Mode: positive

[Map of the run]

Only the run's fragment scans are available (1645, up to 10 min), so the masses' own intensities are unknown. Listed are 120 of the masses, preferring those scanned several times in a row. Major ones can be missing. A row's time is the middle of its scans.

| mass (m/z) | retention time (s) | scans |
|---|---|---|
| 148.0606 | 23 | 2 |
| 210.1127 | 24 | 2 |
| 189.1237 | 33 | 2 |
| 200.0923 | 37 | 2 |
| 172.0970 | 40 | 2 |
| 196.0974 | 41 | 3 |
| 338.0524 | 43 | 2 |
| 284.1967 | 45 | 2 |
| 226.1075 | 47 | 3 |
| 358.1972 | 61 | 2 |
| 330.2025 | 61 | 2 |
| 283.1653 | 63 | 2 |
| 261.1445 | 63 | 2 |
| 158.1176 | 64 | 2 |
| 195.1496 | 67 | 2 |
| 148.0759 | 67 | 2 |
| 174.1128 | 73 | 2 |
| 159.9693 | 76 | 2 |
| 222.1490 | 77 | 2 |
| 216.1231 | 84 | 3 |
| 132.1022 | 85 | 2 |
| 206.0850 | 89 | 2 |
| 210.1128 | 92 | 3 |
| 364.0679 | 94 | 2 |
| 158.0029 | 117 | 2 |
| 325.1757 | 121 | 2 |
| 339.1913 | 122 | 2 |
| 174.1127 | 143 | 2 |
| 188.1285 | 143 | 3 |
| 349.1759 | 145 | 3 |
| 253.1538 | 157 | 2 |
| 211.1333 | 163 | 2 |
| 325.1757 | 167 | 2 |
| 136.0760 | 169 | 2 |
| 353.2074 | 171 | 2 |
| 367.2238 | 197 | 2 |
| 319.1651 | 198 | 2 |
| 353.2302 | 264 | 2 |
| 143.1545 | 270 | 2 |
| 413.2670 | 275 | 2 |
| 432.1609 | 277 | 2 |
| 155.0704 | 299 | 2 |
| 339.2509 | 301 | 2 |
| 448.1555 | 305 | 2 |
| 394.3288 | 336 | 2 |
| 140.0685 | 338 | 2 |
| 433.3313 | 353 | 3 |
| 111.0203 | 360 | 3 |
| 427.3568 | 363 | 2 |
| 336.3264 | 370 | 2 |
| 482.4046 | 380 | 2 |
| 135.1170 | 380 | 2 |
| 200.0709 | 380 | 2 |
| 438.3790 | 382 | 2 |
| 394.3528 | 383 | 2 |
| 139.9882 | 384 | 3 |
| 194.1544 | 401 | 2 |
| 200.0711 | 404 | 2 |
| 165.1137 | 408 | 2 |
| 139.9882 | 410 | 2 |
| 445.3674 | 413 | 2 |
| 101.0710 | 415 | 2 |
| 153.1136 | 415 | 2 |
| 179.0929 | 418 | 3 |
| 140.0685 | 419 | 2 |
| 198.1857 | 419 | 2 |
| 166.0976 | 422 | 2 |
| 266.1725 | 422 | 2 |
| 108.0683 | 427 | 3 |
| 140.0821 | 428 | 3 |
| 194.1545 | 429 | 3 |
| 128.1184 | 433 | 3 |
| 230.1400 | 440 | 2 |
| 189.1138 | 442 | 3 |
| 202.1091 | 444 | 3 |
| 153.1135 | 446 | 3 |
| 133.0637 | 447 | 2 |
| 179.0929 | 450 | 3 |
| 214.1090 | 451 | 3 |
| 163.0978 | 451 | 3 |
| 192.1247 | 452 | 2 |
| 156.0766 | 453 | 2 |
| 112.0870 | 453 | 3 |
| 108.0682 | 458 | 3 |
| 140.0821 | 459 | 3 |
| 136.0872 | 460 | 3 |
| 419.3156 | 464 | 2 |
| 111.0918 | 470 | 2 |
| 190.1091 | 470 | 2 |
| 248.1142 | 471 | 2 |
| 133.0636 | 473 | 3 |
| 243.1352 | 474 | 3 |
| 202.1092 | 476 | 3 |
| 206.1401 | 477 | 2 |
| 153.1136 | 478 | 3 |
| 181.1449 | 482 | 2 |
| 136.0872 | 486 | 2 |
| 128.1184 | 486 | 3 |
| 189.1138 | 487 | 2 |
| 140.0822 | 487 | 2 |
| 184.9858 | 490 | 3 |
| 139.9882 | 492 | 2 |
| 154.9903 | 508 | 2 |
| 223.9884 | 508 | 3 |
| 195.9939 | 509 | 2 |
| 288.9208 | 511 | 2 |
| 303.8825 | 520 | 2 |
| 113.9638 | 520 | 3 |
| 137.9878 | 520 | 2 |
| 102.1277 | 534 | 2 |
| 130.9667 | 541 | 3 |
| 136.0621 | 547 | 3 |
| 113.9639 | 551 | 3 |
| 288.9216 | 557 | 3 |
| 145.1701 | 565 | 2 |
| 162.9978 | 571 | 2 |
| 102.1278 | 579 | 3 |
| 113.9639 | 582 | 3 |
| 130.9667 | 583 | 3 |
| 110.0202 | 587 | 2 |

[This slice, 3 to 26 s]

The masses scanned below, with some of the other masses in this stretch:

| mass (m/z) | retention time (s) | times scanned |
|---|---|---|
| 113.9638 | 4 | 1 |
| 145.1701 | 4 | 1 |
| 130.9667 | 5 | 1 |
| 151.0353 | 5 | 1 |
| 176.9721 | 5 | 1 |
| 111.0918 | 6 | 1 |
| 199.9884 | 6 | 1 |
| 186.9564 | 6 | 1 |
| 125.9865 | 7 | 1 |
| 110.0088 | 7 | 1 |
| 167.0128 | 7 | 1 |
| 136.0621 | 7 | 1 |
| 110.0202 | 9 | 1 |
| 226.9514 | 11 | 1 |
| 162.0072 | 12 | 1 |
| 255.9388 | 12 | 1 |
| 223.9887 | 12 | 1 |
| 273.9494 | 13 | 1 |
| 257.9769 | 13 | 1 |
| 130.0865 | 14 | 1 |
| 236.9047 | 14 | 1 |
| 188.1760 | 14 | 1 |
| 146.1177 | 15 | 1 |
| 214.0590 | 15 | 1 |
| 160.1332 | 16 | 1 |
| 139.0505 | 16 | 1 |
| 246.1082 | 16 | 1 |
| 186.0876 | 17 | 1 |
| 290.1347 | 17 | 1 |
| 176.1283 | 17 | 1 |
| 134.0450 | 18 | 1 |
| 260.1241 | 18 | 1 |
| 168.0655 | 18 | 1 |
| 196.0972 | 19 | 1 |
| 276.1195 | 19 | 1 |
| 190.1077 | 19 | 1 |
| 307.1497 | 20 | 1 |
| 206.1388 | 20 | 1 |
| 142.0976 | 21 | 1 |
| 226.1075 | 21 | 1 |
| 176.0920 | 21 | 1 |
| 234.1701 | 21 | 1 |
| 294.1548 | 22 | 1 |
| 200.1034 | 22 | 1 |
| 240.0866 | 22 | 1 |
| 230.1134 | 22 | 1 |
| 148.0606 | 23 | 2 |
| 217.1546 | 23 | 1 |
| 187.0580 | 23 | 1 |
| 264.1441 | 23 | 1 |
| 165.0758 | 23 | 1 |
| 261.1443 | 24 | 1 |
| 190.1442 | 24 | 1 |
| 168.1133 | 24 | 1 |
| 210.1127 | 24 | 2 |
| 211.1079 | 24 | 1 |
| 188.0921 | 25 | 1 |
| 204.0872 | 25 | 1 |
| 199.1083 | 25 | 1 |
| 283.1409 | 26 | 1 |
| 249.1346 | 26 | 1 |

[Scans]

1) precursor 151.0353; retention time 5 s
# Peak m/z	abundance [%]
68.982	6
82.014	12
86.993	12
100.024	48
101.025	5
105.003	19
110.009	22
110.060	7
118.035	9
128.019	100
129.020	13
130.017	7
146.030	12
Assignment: Probably not a sample metabolite as such: magnesium adduct ion, MgC5H7N2O2+.

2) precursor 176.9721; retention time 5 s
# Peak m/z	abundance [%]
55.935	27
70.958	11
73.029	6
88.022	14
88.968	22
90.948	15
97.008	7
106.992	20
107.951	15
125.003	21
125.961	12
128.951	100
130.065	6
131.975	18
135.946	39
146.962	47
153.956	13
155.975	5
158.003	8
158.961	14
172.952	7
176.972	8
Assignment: Reads as inorganic or metal-containing ion.

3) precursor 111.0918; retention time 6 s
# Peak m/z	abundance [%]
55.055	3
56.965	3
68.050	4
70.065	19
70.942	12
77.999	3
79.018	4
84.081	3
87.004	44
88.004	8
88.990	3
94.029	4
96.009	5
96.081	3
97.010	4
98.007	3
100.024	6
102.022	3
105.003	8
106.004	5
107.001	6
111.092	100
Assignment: Composition C6H11N2+; not identified further. A better scan would help confirm this.

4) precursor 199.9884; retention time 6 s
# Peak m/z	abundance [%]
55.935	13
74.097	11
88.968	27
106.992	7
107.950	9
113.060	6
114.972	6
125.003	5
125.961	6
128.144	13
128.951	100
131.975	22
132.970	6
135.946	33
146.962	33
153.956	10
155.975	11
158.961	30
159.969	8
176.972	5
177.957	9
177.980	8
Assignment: Reads as inorganic or metal-containing ion.

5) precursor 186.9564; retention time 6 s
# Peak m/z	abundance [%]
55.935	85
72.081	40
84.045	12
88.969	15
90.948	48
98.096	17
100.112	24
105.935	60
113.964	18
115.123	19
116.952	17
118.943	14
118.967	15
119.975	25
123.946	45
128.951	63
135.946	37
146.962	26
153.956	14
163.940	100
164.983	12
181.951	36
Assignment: Reads as inorganic or metal-containing ion.

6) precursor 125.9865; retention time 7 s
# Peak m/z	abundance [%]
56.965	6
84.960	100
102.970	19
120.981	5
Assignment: Probably not a sample metabolite as such: calcium adduct ion, CaC3H4NO2+.

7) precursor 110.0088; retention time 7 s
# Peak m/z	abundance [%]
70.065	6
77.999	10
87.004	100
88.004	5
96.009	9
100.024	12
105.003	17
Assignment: Probably not a sample metabolite as such: magnesium adduct ion, MgC3H4NO2+.

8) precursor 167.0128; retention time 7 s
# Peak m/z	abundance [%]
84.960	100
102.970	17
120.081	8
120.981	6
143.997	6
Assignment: Reads as inorganic or metal-containing ion.

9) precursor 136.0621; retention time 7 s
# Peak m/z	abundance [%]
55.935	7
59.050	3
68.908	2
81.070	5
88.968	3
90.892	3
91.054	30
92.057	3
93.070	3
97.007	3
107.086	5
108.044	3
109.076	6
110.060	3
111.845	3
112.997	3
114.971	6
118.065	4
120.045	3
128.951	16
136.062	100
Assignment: Best ion formula, uncertain: C5H6N5+.

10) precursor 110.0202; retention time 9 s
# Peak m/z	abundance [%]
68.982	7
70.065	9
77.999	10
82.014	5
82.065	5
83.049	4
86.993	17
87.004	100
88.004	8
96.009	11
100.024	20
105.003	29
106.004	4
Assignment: Reads as inorganic or metal-containing ion.

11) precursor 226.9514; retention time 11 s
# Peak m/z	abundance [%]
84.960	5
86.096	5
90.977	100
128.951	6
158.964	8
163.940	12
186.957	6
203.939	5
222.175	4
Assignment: Reads as salt cluster ion.

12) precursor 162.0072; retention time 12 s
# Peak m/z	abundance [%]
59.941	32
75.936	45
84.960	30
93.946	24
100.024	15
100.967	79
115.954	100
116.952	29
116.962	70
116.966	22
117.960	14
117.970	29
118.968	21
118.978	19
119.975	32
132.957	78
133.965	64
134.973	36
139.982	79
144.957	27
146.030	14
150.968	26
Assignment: Reads as inorganic or metal-containing ion.

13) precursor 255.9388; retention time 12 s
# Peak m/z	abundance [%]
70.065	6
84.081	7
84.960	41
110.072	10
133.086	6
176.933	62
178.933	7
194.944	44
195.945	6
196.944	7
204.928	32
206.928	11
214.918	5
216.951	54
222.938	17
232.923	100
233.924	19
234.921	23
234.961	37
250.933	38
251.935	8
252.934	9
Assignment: Reads as inorganic or metal-containing ion.

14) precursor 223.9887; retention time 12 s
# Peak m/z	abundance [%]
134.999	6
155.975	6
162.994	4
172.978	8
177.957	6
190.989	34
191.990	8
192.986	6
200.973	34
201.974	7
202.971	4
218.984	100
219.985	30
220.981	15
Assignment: Reads as metal adduct ion.

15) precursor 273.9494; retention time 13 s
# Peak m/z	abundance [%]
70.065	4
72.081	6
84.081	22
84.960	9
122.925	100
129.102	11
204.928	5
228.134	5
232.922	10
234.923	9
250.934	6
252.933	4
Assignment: Reads as inorganic or metal-containing ion. A better scan would help confirm this.

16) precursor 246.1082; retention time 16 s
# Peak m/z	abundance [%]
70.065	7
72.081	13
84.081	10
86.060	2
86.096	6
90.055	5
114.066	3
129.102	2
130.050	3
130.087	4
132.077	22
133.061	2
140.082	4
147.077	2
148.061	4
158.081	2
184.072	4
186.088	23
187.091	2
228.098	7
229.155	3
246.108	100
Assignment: Composition C9H16N3O5+; not identified further.
Peaks:
70.065: C4H8N+
72.081: C4H10N+
84.081: C5H10N+
86.060: C4H8NO+
86.096: C5H12N+
90.055: C3H8NO2+
114.066: C4H8N3O+
129.102: C6H13N2O+
130.050: C5H8NO3+
130.087: C6H12NO2+
132.077: C4H10N3O2+
133.061: C4H9N2O3+
140.082: C6H10N3O+
147.077: C5H11N2O3+
148.061: C5H10NO4+
158.081: C7H12NO3+
184.072: C7H10N3O3+
186.088: C7H12N3O3+
228.098: C9H14N3O4+
246.108: precursor

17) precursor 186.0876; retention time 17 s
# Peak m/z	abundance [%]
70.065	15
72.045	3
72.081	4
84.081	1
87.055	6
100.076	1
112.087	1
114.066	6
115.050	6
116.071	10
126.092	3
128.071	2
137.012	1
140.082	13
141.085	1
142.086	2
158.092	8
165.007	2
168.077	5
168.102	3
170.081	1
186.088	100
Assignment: Best ion formula, uncertain: C7H12N3O3+.
Peaks:
70.065: C4H8N+
72.045: C3H6NO+
72.081: C4H10N+
84.081: C5H10N+
87.055: C3H7N2O+
100.076: C5H10NO+
112.087: C5H10N3+
114.066: C4H8N3O+
115.050: C4H7N2O2+
116.071: C5H10NO2+
128.071: C6H10NO2+
140.082: C6H10N3O+
158.092: C6H12N3O2+
168.077: C7H10N3O2+
186.088: precursor

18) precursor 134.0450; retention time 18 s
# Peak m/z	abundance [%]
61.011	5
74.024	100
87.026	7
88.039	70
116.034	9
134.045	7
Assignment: C4H7NO4, seen as [M+H]+; assigned to Aspartic acid, NC(CC(=O)O)C(=O)O.
Possible structures for C4H7NO4 [M+H]+ (probability):
0.96 Aspartic acid, NC(CC(=O)O)C(=O)O
0.04 none of these
Peaks:
74.024: C2H4NO2+
88.039: C3H6NO2+
116.034: C4H6NO3+
134.045: precursor

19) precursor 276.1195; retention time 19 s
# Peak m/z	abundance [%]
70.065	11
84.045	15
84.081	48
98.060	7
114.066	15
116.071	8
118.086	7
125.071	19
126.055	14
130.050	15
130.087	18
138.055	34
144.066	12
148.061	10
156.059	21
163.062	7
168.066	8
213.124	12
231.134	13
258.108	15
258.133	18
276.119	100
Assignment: C10H18N3O6+; most likely C10H17N3O6 as [M+H]+. No structure assigned.
Peaks:
70.065: C4H8N+
84.045: C4H6NO+
84.081: C5H10N+
98.060: C5H8NO+
114.066: C4H8N3O+
116.071: C5H10NO2+
118.086: C5H12NO2+
125.071: C6H9N2O+
126.055: C6H8NO2+
130.050: C5H8NO3+
130.087: C6H12NO2+
138.055: C7H8NO2+
144.066: C6H10NO3+
148.061: C5H10NO4+
168.066: C8H10NO3+
258.108: C10H16N3O5+
276.119: precursor

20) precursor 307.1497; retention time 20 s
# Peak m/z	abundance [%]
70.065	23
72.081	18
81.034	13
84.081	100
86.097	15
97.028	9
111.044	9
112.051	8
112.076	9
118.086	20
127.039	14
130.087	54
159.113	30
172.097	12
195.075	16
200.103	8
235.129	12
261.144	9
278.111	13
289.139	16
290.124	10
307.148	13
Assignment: C12H23N2O7+; most likely C12H22N2O7 as [M+H]+. No structure assigned. Likely class: Carboxylic acids and derivatives.
Peaks:
70.065: C4H8N+
72.081: C4H10N+
81.034: C5H5O+
84.081: C5H10N+
86.097: C5H12N+
97.028: C5H5O2+
111.044: C6H7O2+
112.076: C6H10NO+
118.086: C5H12NO2+
127.039: C6H7O3+
130.087: C6H12NO2+
159.113: C7H15N2O2+
172.097: C8H14NO3+
235.129: C9H19N2O5+
261.144: C11H21N2O5+
289.139: C12H21N2O6+
290.124: C12H20NO7+
307.148: precursor

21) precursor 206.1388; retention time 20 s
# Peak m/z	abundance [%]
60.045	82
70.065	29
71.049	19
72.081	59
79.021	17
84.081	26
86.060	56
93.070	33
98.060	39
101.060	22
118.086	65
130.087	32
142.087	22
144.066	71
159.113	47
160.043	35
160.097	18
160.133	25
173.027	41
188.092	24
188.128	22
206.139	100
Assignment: C9H20NO4+; most likely C9H19NO4 as [M+H]+. No structure assigned.
Possible structures for C9H19NO4 [M+H]+ (probability):
0.22 CC(C)CC(NC(C)C(O)O)C(=O)O
0.21 CC(C)C(NC(C)(CO)CO)C(=O)O
0.04 2-[(1,3-dihydroxy-2-methylpropan-2-yl)amino]pentanoic acid, CCCC(NC(C)(CO)CO)C(=O)O
0.53 none of these
Peaks:
60.045: C2H6NO+
70.065: C4H8N+
71.049: C4H7O+
72.081: C4H10N+
84.081: C5H10N+
86.060: C4H8NO+
93.070: C7H9+
98.060: C5H8NO+
101.060: C5H9O2+
118.086: C5H12NO2+
130.087: C6H12NO2+
142.087: C7H12NO2+
144.066: C6H10NO3+
160.097: C7H14NO3+
160.133: C8H18NO2+
188.128: C9H18NO3+
206.139: precursor

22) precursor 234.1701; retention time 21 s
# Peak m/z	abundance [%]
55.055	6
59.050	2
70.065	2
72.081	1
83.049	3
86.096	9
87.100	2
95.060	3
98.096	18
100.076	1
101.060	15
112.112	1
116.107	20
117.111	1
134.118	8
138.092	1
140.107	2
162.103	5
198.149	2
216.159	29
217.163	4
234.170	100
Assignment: C11H24NO4+; most likely C11H23NO4 as [M+H]+. No structure assigned.
Possible structures for C11H23NO4 [M+H]+ (probability):
0.11 CC(O)CN(CCCCC(=O)O)CC(C)O (in silico)
0.89 none of these
Peaks:
55.055: C4H7+
59.050: C3H7O+
70.065: C4H8N+
72.081: C4H10N+
83.049: C5H7O+
86.096: C5H12N+
98.096: C6H12N+
100.076: C5H10NO+
101.060: C5H9O2+
112.112: C7H14N+
116.107: C6H14NO+
134.118: C6H16NO2+
138.092: C8H12NO+
140.107: C8H14NO+
198.149: C11H20NO2+
216.159: C11H22NO3+
234.170: precursor

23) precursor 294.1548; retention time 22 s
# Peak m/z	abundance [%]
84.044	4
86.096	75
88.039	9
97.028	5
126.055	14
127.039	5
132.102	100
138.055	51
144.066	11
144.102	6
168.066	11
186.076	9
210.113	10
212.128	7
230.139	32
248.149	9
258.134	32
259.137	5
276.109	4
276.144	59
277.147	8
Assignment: C12H24NO7+; most likely C12H23NO7 as [M+H]+. No structure assigned.
Peaks:
84.044: C4H6NO+
86.096: C5H12N+
88.039: C3H6NO2+
97.028: C5H5O2+
126.055: C6H8NO2+
127.039: C6H7O3+
132.102: C6H14NO2+
138.055: C7H8NO2+
144.066: C6H10NO3+
144.102: C7H14NO2+
210.113: C11H16NO3+
212.128: C11H18NO3+
230.139: C11H20NO4+
248.149: C11H22NO5+
258.134: C12H20NO5+
276.144: C12H22NO6+

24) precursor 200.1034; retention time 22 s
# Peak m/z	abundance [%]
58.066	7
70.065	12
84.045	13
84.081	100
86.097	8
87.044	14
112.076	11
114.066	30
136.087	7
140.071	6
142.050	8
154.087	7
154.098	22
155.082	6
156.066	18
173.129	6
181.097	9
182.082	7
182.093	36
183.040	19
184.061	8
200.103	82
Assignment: Best ion formula, uncertain: C8H14N3O3+.
Peaks:
58.066: C3H8N+
70.065: C4H8N+
84.045: C4H6NO+
84.081: C5H10N+
86.097: C5H12N+
87.044: C4H7O2+
112.076: C6H10NO+
114.066: C4H8N3O+
136.087: C7H10N3+
140.071: C7H10NO2+
142.050: C6H8NO3+
154.098: C7H12N3O+
155.082: C7H11N2O2+
156.066: C7H10NO3+
182.093: C8H12N3O2+
200.103: precursor

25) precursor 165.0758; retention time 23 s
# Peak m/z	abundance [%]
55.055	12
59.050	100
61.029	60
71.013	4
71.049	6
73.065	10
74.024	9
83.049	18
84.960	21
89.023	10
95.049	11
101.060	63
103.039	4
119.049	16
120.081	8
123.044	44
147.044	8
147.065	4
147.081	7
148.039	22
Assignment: C6H13O5+; most likely C6H12O5 as [M+H]+. No structure assigned.
Peaks:
55.055: C4H7+
59.050: C3H7O+
61.029: C2H5O2+
71.013: C3H3O2+
71.049: C4H7O+
73.065: C4H9O+
83.049: C5H7O+
89.023: C3H5O3+
101.060: C5H9O2+
103.039: C4H7O3+
147.065: C6H11O4+

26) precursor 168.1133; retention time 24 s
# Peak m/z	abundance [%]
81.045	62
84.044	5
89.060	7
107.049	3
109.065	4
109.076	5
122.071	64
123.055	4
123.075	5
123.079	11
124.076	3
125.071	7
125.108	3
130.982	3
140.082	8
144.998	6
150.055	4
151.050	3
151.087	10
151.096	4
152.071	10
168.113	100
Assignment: C8H14N3O+; most likely C8H13N3O as [M+H]+. No structure assigned.
Possible structures for C8H13N3O [M+H]+ (probability):
0.33 5-(ethoxymethyl)-2-methylpyrimidin-4-amine, CCOCc1cnc(C)nc1N
0.67 none of these
Peaks:
81.045: C4H5N2+
84.044: C4H6NO+
107.049: C7H7O+
109.065: C7H9O+
109.076: C6H9N2+
122.071: C6H8N3+
123.055: C6H7N2O+
123.079: C6H9N3+•
124.076: C7H10NO+
125.071: C6H9N2O+
125.108: C7H13N2+
140.082: C6H10N3O+
151.087: C8H11N2O+
168.113: precursor

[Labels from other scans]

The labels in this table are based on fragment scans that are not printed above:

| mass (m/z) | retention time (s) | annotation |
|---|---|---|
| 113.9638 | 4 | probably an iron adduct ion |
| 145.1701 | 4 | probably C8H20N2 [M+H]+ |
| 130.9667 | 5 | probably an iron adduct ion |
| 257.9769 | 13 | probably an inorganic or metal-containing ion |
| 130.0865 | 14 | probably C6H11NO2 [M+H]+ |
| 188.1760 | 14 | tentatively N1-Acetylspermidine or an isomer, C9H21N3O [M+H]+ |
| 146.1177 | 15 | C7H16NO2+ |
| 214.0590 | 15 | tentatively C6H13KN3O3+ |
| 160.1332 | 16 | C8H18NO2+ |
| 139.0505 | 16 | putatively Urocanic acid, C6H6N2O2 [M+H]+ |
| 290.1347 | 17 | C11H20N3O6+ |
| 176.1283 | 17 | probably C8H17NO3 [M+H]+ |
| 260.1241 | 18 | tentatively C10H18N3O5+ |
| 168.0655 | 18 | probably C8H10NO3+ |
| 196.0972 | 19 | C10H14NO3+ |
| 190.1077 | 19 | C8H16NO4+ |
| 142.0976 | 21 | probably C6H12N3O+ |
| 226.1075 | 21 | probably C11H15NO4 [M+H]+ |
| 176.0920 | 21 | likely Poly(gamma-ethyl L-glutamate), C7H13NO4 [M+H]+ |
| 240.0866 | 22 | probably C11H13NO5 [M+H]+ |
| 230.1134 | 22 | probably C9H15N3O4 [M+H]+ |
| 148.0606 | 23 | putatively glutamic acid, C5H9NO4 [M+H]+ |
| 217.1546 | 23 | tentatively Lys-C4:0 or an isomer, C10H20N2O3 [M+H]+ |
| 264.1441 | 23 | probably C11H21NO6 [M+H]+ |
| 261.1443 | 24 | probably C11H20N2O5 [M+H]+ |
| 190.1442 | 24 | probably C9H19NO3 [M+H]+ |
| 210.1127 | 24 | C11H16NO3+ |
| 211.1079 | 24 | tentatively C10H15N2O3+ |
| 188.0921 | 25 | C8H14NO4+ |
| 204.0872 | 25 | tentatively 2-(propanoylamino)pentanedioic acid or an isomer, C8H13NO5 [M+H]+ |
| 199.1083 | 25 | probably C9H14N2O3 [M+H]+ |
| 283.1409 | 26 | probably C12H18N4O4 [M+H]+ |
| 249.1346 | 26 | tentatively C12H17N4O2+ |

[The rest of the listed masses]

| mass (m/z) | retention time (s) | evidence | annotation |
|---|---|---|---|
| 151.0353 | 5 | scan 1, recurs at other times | probably a magnesium adduct ion (perhaps background, or a peak's tail) |
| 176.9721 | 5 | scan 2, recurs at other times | probably an inorganic or metal-containing ion (perhaps background, or a peak's tail) |
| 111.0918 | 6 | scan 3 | probably C6H11N2+ |
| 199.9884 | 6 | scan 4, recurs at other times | probably an inorganic or metal-containing ion (perhaps background, or a peak's tail) |
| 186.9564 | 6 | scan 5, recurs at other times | probably an inorganic or metal-containing ion (perhaps background, or a peak's tail) |
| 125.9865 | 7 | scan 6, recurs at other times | probably a calcium adduct ion (perhaps background, or a peak's tail) |
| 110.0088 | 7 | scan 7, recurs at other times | probably a magnesium adduct ion (perhaps background, or a peak's tail) |
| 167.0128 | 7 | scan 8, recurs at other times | probably an inorganic or metal-containing ion (perhaps background, or a peak's tail) |
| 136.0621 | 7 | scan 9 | tentatively C5H6N5+ |
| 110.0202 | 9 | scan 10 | probably an inorganic or metal-containing ion |
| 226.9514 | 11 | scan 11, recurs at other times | probably a salt cluster ion (perhaps background, or a peak's tail) |
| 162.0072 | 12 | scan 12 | probably an inorganic or metal-containing ion |
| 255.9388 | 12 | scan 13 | probably an inorganic or metal-containing ion |
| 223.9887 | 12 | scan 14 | probably a metal adduct ion |
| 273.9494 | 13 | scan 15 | probably an inorganic or metal-containing ion |
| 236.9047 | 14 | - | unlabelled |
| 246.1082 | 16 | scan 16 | C9H16N3O5+ |
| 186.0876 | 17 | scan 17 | tentatively C7H12N3O3+ |
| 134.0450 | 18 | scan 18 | Aspartic acid, C4H7NO4 [M+H]+ |
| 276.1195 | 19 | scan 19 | probably C10H17N3O6 [M+H]+ |
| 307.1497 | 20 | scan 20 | probably C12H22N2O7 [M+H]+ |
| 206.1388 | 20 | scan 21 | probably C9H19NO4 [M+H]+ |
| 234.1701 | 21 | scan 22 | probably C11H23NO4 [M+H]+ |
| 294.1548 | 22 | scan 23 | probably C12H23NO7 [M+H]+ |
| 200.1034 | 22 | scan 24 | tentatively C8H14N3O3+ |
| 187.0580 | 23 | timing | probably [M+Na]+ of the molecule that gives 165.0758 (C6H12O5) |
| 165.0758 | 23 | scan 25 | probably C6H12O5 [M+H]+ |
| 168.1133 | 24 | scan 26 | probably C8H13N3O [M+H]+ |

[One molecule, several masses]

- At 23 s, 2 masses probably come from one molecule, C6H12O5: 165.0758 [M+H]+ and 187.0580 [M+Na]+.